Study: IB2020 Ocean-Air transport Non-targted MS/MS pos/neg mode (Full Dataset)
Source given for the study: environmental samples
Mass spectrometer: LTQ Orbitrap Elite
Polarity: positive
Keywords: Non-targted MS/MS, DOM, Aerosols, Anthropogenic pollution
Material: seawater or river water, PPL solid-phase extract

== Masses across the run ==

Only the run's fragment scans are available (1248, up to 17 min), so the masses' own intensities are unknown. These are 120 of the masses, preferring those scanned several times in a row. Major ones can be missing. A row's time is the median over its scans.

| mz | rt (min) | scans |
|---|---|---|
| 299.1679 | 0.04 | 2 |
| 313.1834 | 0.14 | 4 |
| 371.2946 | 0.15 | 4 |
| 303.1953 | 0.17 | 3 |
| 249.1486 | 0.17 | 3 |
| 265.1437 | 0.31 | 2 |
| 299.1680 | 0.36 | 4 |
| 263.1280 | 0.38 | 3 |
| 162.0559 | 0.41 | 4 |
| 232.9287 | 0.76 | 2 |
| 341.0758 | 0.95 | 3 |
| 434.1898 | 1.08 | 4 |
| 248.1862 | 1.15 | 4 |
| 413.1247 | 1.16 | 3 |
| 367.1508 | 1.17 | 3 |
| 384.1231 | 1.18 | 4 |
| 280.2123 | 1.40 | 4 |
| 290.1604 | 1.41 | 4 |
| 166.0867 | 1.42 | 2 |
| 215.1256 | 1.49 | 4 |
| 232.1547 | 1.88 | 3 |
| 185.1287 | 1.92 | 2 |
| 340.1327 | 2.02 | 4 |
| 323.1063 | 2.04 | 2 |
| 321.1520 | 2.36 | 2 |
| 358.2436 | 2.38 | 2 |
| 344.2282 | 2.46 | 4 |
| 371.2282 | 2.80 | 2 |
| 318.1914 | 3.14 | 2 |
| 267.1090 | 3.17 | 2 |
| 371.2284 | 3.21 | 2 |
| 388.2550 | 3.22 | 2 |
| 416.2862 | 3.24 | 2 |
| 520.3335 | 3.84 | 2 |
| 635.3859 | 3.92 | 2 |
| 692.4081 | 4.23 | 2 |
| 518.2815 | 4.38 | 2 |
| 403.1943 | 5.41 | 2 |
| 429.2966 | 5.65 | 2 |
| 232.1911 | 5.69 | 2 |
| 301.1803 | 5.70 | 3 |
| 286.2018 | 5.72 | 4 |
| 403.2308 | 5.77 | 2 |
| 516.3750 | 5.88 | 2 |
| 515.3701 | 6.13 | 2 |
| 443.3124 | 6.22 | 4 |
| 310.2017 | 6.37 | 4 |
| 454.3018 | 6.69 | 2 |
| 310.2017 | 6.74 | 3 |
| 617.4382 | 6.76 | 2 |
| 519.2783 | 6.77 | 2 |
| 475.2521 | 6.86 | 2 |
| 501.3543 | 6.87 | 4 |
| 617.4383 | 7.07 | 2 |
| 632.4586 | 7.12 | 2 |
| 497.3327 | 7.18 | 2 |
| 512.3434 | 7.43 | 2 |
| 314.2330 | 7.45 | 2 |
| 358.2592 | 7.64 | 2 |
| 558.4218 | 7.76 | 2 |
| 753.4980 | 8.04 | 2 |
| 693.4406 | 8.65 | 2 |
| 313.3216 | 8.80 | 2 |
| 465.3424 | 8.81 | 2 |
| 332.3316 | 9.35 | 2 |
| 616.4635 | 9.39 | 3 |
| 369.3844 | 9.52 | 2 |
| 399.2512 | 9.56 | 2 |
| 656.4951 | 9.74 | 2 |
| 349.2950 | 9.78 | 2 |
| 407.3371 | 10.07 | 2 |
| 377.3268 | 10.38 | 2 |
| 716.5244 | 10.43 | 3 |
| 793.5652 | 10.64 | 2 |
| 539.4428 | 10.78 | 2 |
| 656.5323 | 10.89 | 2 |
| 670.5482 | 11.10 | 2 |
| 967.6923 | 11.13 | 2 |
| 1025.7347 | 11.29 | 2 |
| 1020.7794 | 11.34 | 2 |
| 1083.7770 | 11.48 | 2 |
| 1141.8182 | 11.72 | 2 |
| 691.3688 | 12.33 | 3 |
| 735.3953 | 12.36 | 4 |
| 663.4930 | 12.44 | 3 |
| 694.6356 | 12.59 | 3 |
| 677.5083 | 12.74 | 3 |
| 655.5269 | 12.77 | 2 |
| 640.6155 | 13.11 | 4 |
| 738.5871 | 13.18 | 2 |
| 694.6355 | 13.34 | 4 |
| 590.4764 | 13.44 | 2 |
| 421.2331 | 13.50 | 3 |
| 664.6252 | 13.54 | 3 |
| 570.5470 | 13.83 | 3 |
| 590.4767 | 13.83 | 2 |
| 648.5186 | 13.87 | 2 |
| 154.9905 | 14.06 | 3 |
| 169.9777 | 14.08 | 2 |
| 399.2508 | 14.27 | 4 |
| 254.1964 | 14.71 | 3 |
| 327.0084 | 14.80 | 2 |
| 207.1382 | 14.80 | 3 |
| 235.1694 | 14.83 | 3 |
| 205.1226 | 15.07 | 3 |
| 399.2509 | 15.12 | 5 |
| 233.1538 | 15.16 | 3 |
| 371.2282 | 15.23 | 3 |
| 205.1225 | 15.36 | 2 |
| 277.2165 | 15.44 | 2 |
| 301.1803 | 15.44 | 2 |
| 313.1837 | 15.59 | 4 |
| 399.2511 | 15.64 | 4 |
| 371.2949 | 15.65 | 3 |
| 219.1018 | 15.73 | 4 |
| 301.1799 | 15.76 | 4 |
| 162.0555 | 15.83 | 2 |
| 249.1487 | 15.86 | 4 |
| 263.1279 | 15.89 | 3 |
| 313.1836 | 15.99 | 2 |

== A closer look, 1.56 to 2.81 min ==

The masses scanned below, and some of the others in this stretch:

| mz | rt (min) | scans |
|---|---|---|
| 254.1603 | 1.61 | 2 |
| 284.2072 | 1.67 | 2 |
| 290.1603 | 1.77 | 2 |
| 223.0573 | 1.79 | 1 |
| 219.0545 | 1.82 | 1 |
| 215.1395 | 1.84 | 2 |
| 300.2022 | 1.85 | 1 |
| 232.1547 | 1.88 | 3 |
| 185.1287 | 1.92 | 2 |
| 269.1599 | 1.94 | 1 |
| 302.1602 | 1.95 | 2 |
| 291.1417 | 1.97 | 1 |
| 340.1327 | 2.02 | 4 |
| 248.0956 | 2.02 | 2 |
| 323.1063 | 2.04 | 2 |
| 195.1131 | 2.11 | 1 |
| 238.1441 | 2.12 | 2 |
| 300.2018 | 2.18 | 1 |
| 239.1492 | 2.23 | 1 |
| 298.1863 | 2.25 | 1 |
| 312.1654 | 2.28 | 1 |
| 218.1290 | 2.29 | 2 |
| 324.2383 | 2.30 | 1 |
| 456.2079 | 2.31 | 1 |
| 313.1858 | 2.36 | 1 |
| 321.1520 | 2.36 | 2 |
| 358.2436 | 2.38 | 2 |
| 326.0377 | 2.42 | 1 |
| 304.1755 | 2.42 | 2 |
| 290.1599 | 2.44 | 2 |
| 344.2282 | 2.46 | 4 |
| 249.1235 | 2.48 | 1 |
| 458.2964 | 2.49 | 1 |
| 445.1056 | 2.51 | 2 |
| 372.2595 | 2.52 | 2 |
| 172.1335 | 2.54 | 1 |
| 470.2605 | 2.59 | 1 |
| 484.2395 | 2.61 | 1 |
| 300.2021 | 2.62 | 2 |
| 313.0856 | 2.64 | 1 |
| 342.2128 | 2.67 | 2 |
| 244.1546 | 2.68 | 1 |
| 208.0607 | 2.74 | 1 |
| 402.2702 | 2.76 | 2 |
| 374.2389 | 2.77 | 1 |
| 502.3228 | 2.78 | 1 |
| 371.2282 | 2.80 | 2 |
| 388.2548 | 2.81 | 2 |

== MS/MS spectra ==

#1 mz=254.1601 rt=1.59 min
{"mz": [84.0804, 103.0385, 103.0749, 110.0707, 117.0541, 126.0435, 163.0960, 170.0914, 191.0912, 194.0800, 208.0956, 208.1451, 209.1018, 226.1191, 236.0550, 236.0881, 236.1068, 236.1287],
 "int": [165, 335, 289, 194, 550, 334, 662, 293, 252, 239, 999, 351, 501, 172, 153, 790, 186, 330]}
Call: The ion is C10H24NO6+. A better scan would help confirm this.

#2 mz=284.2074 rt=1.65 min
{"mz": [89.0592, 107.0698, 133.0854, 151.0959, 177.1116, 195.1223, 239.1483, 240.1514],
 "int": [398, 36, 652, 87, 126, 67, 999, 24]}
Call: Likely formula C12H26O6 ([M+NH4]+, ion C12H30NO6+). Class: Organooxygen compounds.
Candidates for C12H26O6 [M+NH4]+, with the chance of each:
  3,6,9,12,15-Pentaoxaheptadecan-1-ol, CCOCCOCCOCCOCCOCCO (52%)
  other (48%)
Fragment ions:
  239.1483 = C10H23O6+ (C2H7N lost)
  195.1223 = C8H19O5+ (C4H11NO lost)
  151.0959 = C6H15O4+
  133.0854 = C6H13O3+
  89.0592 = C4H9O2+

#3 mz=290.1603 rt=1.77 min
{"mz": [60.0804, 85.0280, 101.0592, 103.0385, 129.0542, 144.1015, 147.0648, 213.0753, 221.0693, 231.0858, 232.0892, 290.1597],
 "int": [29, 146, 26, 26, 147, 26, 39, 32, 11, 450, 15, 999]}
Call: The ion is C13H24NO6+.
Fragment ions:
  290.1597 = C13H24NO6+ precursor
  231.0858 = C10H15O6+ (C3H9N lost)
  213.0753 = C10H13O5+
  147.0648 = C6H11O4+
  144.1015 = C7H14NO2+
  129.0542 = C6H9O3+
  103.0385 = C4H7O3+
  101.0592 = C5H9O2+
  85.0280 = C4H5O2+
  60.0804 = C3H10N+

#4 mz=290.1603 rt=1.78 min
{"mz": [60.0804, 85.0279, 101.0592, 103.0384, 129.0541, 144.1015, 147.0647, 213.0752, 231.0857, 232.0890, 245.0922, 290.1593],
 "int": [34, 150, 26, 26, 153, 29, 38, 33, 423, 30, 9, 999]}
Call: The ion is C13H24NO6+.
Fragment ions:
  290.1593 = C13H24NO6+ precursor
  231.0857 = C10H15O6+ (C3H9N lost)
  213.0752 = C10H13O5+
  147.0647 = C6H11O4+
  144.1015 = C7H14NO2+
  129.0541 = C6H9O3+
  103.0384 = C4H7O3+
  101.0592 = C5H9O2+
  85.0279 = C4H5O2+
  60.0804 = C3H10N+

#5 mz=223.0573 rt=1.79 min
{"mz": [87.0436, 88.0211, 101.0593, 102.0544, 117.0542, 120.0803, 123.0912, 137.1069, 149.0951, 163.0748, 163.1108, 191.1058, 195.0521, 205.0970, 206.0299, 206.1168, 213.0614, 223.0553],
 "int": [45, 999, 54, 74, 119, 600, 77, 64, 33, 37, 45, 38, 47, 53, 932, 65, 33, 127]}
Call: Ion formula probably C7H15N2O2S2+. The call may need more than this one scan.
Candidates for C7H14N2O2S2 [M+H]+, with the chance of each:
  2-amino-4-(dimethylcarbamothioylsulfanyl)butanoic acid, CN(C)C(=S)SCCC(N)C(=O)O (38%)
  other (62%)
Fragment ions:
  223.0553 = C7H15N2O2S2+ precursor
  206.0299 = C7H12NO2S2+ (NH3 lost)
  123.0912 = C7H11N2+
  102.0544 = C4H8NO2+
  101.0593 = C5H9O2+
  88.0211 = C3H6NS+
  87.0436 = C4H7O2+

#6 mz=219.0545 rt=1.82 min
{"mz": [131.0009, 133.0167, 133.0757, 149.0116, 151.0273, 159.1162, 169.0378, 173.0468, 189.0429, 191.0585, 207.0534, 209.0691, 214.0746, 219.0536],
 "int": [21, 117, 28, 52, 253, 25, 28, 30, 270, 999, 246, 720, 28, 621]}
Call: Probably not a sample metabolite as such: calcium adduct ion, CaC7H15O5+.

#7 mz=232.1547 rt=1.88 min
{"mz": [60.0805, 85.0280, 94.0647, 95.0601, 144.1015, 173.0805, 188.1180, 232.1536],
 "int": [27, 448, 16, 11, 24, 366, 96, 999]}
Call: acylcarnitine; CAR 4:0; C11H21NO4; [M+H]+. Branching and the place of the chain on the backbone are not determined.
Fragment ions:
  232.1536 = C11H22NO4+ precursor
  173.0805 = C8H13O4+ (C3H9N lost)
  144.1015 = C7H14NO2+ (C4H8O2 lost)
  85.0280 = C4H5O2+
  60.0805 = C3H10N+

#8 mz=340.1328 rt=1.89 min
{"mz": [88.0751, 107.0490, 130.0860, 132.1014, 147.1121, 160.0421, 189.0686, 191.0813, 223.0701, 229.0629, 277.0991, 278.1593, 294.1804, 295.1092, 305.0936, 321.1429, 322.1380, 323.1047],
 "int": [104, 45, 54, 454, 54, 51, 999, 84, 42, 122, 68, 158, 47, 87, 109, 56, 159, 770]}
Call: The ion is C15H22N3O4S+. Class: Carboxylic acids and derivatives.
Fragment ions:
  323.1047 = C15H19N2O4S+ (NH3 lost)
  305.0936 = C15H17N2O3S+ (H2O + NH3 lost)
  295.1092 = C14H19N2O3S+ (CH3NO lost)
  277.0991 = C14H17N2O2S+ (CH5NO2 lost)
  229.0629 = C9H13N2O3S+
  223.0701 = C10H11N2O4+
  191.0813 = C10H11N2O2+
  189.0686 = C7H13N2O2S+
  160.0421 = C6H10NO2S+
  147.1121 = C6H15N2O2+
  132.1014 = C6H14NO2+
  130.0860 = C6H12NO2+
  107.0490 = C7H7O+
  88.0751 = C4H10NO+

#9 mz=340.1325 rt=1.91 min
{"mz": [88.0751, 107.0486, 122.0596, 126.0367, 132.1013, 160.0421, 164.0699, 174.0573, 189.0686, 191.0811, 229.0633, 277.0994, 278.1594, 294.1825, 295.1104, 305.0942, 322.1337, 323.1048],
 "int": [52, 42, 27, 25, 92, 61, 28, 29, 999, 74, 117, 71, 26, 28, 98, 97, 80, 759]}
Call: The ion is C15H22N3O4S+. Class: Carboxylic acids and derivatives.
Fragment ions:
  323.1048 = C15H19N2O4S+ (NH3 lost)
  305.0942 = C15H17N2O3S+ (H2O + NH3 lost)
  295.1104 = C14H19N2O3S+ (CH3NO lost)
  277.0994 = C14H17N2O2S+ (CH5NO2 lost)
  229.0633 = C9H13N2O3S+
  191.0811 = C10H11N2O2+
  189.0686 = C7H13N2O2S+
  160.0421 = C6H10NO2S+
  132.1013 = C6H14NO2+
  107.0486 = C7H7O+
  88.0751 = C4H10NO+

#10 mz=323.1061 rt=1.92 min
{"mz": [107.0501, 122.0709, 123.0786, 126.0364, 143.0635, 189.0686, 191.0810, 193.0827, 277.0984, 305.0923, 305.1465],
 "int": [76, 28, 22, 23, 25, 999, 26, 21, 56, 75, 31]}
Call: Ion formula probably C15H19N2O4S+.
Fragment ions:
  189.0686 = C7H13N2O2S+

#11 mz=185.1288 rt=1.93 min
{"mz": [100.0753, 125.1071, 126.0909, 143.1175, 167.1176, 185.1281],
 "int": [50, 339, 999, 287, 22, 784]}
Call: The ion is C9H17N2O2+. Class: Pyrrolidines.
Fragment ions:
  185.1281 = C9H17N2O2+ precursor
  143.1175 = C7H15N2O+ (C2H2O lost)
  126.0909 = C7H12NO+ (C2H5NO lost)
  125.1071 = C7H13N2+ (C2H4O2 lost)
  100.0753 = C5H10NO+ (C4H7NO lost)

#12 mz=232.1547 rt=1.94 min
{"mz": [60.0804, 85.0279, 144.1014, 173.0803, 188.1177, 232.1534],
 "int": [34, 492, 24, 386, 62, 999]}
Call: Lipid CAR 4:0 (C11H21NO4, [M+H]+), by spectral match. Branching and the place of the chain on the backbone are not determined. Belongs to acylcarnitine.
Fragment ions:
  232.1534 = C11H22NO4+ precursor
  173.0803 = C8H13O4+ (C3H9N lost)
  144.1014 = C7H14NO2+ (C4H8O2 lost)
  85.0279 = C4H5O2+
  60.0804 = C3H10N+

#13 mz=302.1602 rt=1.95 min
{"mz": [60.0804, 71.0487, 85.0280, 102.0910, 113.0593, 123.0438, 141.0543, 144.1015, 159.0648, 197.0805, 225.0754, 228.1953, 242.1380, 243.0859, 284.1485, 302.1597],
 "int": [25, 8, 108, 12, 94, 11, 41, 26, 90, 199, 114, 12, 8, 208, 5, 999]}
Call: Lipid: CAR 7:2;O2 (C14H23NO6, [M+H]+). The places of the oxygens and of any double bond are not determined.
Fragment ions:
  302.1597 = C14H24NO6+ precursor
  243.0859 = C11H15O6+ (C3H9N lost)
  225.0754 = C11H13O5+
  197.0805 = C10H13O4+
  159.0648 = C7H11O4+
  144.1015 = C7H14NO2+
  141.0543 = C7H9O3+
  123.0438 = C7H7O2+
  113.0593 = C6H9O2+
  102.0910 = C5H12NO+
  85.0280 = C4H5O2+
  60.0804 = C3H10N+

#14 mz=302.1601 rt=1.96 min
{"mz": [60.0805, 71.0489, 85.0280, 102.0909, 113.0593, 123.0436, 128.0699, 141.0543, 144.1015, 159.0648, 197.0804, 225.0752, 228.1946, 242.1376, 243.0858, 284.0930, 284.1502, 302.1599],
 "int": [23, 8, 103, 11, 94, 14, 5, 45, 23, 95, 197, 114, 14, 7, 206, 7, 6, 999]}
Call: CAR 7:2;O2, C14H23NO6, [M+H]+; acylcarnitine by its class-specific fragments.
Fragment ions:
  302.1599 = C14H24NO6+ precursor
  243.0858 = C11H15O6+ (C3H9N lost)
  225.0752 = C11H13O5+
  197.0804 = C10H13O4+
  159.0648 = C7H11O4+
  144.1015 = C7H14NO2+
  141.0543 = C7H9O3+
  123.0436 = C7H7O2+
  113.0593 = C6H9O2+
  102.0909 = C5H12NO+
  85.0280 = C4H5O2+
  60.0805 = C3H10N+

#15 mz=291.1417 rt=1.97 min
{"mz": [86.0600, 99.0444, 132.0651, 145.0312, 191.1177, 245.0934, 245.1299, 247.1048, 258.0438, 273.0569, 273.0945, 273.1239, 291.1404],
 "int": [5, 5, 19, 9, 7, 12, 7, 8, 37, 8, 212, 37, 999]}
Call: The ion is C11H24NaO7+. Another ion of the same compound would help confirm this.

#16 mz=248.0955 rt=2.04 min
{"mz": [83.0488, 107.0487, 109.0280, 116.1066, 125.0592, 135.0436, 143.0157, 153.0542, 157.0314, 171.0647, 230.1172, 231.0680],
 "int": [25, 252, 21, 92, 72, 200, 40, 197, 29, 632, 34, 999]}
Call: Ion formula probably C10H18NO4S+.
Fragment ions:
  231.0680 = C10H15O4S+ (NH3 lost)
  171.0647 = C8H11O4+ (C2H7NS lost)
  153.0542 = C8H9O3+
  143.0157 = C6H7O2S+
  135.0436 = C8H7O2+
  125.0592 = C7H9O2+
  107.0487 = C7H7O+

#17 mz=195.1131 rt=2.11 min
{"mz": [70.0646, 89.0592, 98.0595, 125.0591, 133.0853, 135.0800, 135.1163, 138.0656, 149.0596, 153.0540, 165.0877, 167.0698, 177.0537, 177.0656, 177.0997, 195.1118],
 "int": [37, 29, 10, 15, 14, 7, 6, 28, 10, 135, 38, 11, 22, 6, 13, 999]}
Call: Likely formula C10H14N2O2 ([M+H]+, ion C10H15N2O2+).

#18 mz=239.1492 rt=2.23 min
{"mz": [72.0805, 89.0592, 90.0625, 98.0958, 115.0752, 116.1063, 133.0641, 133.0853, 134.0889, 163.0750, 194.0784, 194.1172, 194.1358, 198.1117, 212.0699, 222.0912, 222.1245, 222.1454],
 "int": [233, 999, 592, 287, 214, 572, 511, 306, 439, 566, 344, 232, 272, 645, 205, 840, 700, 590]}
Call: Ion formula probably C10H23O6+. Some main peaks are unassigned, so the spectrum may be mixed.

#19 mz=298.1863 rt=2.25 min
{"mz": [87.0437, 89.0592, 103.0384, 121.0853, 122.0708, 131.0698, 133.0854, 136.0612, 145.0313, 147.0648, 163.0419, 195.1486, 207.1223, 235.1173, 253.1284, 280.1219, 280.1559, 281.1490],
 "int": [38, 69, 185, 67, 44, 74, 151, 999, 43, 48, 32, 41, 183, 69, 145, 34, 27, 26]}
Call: The ion is C12H28NO7+. A better scan would help confirm this.

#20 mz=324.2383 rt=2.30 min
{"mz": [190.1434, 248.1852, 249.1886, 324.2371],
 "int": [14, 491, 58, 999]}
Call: The ion is C15H34NO6+. Class: Organonitrogen compounds.
Fragment ions:
  324.2371 = C15H34NO6+ precursor
  248.1852 = C12H26NO4+ (C3H8O2 lost)

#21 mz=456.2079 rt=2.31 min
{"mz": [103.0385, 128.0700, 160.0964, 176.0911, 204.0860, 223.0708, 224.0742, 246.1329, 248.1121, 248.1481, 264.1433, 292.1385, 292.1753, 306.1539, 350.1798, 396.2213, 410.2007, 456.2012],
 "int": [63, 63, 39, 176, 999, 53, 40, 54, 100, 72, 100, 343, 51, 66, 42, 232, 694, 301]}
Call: Ion formula probably C18H34NO12+.
Fragment ions:
  456.2012 = C18H34NO12+ precursor
  410.2007 = C17H32NO10+ (CH2O2 lost)
  350.1798 = C15H28NO8+
  306.1539 = C13H24NO7+
  292.1753 = C13H26NO6+
  292.1385 = C12H22NO7+
  264.1433 = C11H22NO6+
  248.1481 = C11H22NO5+
  248.1121 = C10H18NO6+
  246.1329 = C11H20NO5+
  204.0860 = C8H14NO5+
  176.0911 = C7H14NO4+
  128.0700 = C6H10NO2+
  103.0385 = C4H7O3+

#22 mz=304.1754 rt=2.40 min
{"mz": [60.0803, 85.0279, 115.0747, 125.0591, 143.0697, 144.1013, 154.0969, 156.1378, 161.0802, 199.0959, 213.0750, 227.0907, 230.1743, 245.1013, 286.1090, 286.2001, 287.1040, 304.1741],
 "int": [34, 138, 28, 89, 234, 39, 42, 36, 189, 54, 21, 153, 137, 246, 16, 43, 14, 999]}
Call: [M+H]+ of CAR 7:1;O2, C14H25NO6 (rule-based lipid annotation).
Fragment ions:
  304.1741 = C14H26NO6+ precursor
  245.1013 = C11H17O6+ (C3H9N lost)
  230.1743 = C12H24NO3+ (C2H2O3 lost)
  227.0907 = C11H15O5+
  199.0959 = C10H15O4+
  161.0802 = C7H13O4+
  156.1378 = C9H18NO+
  144.1013 = C7H14NO2+
  143.0697 = C7H11O3+
  125.0591 = C7H9O2+
  115.0747 = C6H11O2+
  85.0279 = C4H5O2+
  60.0803 = C3H10N+

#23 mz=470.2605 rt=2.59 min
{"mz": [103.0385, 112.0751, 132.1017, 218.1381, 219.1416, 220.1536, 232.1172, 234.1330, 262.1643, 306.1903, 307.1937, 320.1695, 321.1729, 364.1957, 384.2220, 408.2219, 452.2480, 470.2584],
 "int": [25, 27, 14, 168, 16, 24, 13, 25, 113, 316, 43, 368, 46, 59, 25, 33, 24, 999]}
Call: Formula only (level 4): ion C20H40NO11+; adduct uncertain.
Fragment ions:
  470.2584 = C20H40NO11+ precursor
  452.2480 = C20H38NO10+ (H2O lost)
  408.2219 = C18H34NO9+ (C2H6O2 lost)
  384.2220 = C16H34NO9+ (C4H6O2 lost)
  364.1957 = C16H30NO8+
  320.1695 = C14H26NO7+
  306.1903 = C14H28NO6+
  262.1643 = C12H24NO5+
  234.1330 = C10H20NO5+
  220.1536 = C10H22NO4+
  218.1381 = C10H20NO4+
  112.0751 = C6H10NO+
  103.0385 = C4H7O3+

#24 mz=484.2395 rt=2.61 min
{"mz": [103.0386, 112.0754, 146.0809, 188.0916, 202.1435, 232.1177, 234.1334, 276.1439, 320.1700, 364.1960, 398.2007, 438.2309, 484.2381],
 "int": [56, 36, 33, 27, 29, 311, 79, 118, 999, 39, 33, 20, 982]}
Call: The ion is best explained as C20H38NO12+.
Fragment ions:
  484.2381 = C20H38NO12+ precursor
  320.1700 = C14H26NO7+
  276.1439 = C12H22NO6+
  234.1334 = C10H20NO5+
  232.1177 = C10H18NO5+
  103.0386 = C4H7O3+

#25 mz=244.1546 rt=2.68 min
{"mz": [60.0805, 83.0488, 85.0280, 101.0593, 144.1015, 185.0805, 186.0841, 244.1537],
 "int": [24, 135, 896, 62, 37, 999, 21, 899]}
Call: C12H22NO4, seen as [M]+: CAR 5:1. Class: acylcarnitine.
Fragment ions:
  244.1537 = C12H22NO4+ precursor
  185.0805 = C9H13O4+ (C3H9N lost)
  144.1015 = C7H14NO2+
  101.0593 = C5H9O2+
  85.0280 = C4H5O2+
  83.0488 = C5H7O+
  60.0805 = C3H10N+

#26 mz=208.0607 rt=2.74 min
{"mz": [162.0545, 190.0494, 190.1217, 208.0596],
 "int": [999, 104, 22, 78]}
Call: Likely formula C10H9NO4 ([M+H]+, ion C10H10NO4+).
Candidates for C10H9NO4 [M+H]+, with the chance of each:
  JS-1, O=C(O)C1Cc2cc(O)c(O)cc2C=N1 (14%)
  6,8-dihydroxy-3,4-dihydroisoquinoline-3-carboxylic acid, O=C(O)C1Cc2cc(O)cc(O)c2C=N1 (9%)
  2-methyl-5,6-dioxo-1,3-dihydroindole-2-carboxylic acid, CC1(C(=O)O)CC2=CC(=O)C(=O)C=C2N1 (5%)
  other (72%)
Fragment ions:
  208.0596 = C10H10NO4+ precursor
  190.0494 = C10H8NO3+ (H2O lost)
  162.0545 = C9H8NO2+ (CH2O2 lost)

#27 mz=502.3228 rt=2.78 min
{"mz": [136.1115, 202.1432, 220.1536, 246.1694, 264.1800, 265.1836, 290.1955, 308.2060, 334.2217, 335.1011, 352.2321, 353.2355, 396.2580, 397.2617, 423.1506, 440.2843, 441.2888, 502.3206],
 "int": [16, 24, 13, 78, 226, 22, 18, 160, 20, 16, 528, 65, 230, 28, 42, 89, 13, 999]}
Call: Likely formula C22H47NO11 ([M+H]+, ion C22H48NO11+). Class: Benzene and substituted derivatives.
Candidates for C22H47NO11 [M+H]+, with the chance of each:
  OCCOCCOCCOCCN(CCOCCOCCO)CCOCCOCCOCCO (in silico) (16%)
  OCCOCCOCCOCCOCCNCCOCCOCCOCCOCCOCCO (4%)
  other (80%)
Fragment ions:
  502.3206 = C22H48NO11+ precursor
  440.2843 = C20H42NO9+ (C2H6O2 lost)
  396.2580 = C18H38NO8+
  352.2321 = C16H34NO7+
  308.2060 = C14H30NO6+
  264.1800 = C12H26NO5+
  246.1694 = C12H24NO4+
  202.1432 = C10H20NO3+

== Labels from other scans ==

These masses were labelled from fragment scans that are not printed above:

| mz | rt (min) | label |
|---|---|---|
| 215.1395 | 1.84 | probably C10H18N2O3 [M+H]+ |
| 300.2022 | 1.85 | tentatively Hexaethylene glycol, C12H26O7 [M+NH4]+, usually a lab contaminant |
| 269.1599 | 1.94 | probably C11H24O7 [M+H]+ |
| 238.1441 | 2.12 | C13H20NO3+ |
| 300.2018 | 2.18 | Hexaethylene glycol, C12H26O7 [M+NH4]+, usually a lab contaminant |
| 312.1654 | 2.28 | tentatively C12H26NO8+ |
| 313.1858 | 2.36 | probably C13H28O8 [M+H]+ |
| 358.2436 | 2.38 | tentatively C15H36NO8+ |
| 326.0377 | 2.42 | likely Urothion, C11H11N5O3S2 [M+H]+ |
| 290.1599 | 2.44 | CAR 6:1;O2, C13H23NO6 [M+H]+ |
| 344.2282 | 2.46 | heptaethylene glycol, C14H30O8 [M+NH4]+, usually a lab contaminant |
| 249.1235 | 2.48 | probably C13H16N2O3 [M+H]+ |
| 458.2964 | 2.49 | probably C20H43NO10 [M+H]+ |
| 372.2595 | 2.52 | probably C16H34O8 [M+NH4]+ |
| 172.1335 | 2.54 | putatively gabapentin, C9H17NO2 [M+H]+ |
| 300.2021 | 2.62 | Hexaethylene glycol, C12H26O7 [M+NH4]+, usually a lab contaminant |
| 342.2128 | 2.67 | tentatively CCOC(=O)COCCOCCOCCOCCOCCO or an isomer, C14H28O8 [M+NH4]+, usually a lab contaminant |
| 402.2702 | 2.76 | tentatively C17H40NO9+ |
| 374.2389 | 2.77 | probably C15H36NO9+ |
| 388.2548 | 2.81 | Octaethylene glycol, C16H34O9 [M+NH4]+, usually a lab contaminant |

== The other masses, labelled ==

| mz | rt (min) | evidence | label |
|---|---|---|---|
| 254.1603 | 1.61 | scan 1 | probably C10H24NO6+ |
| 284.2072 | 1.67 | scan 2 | probably C12H26O6 [M+NH4]+ |
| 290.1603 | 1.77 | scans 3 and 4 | C13H24NO6+ |
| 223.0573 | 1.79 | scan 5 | tentatively C7H15N2O2S2+ |
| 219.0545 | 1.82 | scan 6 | probably a calcium adduct ion |
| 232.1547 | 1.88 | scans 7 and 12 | CAR 4:0, C11H21NO4 [M+H]+ |
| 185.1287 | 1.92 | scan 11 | C9H17N2O2+ |
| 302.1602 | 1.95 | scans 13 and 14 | CAR 7:2;O2, C14H23NO6 [M+H]+ |
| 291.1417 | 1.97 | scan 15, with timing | probably [M+Na]+ of the molecule that gives 269.1599 (C11H24O7) |
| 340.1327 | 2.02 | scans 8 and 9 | C15H22N3O4S+ |
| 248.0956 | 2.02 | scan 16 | tentatively C10H18NO4S+ |
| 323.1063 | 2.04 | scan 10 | tentatively C15H19N2O4S+ |
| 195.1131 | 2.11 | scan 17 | probably C10H14N2O2 [M+H]+ |
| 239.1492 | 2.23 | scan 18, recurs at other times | tentatively C10H23O6+ (the spectrum may be mixed) (perhaps background, or a peak's tail) |
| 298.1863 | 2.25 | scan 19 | probably C12H28NO7+, in a PEG-type series, so probably a contaminant |
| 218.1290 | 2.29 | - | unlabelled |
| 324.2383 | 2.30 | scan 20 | C15H34NO6+ |
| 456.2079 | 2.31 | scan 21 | tentatively C18H34NO12+ |
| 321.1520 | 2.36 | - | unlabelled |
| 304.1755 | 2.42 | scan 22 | CAR 7:1;O2, C14H25NO6 [M+H]+ |
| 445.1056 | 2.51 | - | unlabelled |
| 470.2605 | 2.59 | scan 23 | C20H40NO11+ |
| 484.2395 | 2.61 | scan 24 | C20H38NO12+ |
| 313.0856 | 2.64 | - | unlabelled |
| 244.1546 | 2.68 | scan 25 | putatively CAR 5:1, C12H22NO4 [M]+ |
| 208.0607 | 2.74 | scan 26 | probably C10H9NO4 [M+H]+ |
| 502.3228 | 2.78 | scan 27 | probably C22H47NO11 [M+H]+ |
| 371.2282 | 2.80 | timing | probably [M+H]+ of the molecule that gives 388.2548 (Octaethylene glycol), usually a lab contaminant |

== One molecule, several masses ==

- At 1.94 min, 2 masses probably come from one molecule, C11H24O7: 269.1599 [M+H]+ and 291.1417 [M+Na]+.
- At 2.81 min, 2 masses probably come from one molecule, Octaethylene glycol (C16H34O9), usually a lab contaminant: 388.2548 [M+NH4]+ and 371.2282 [M+H]+.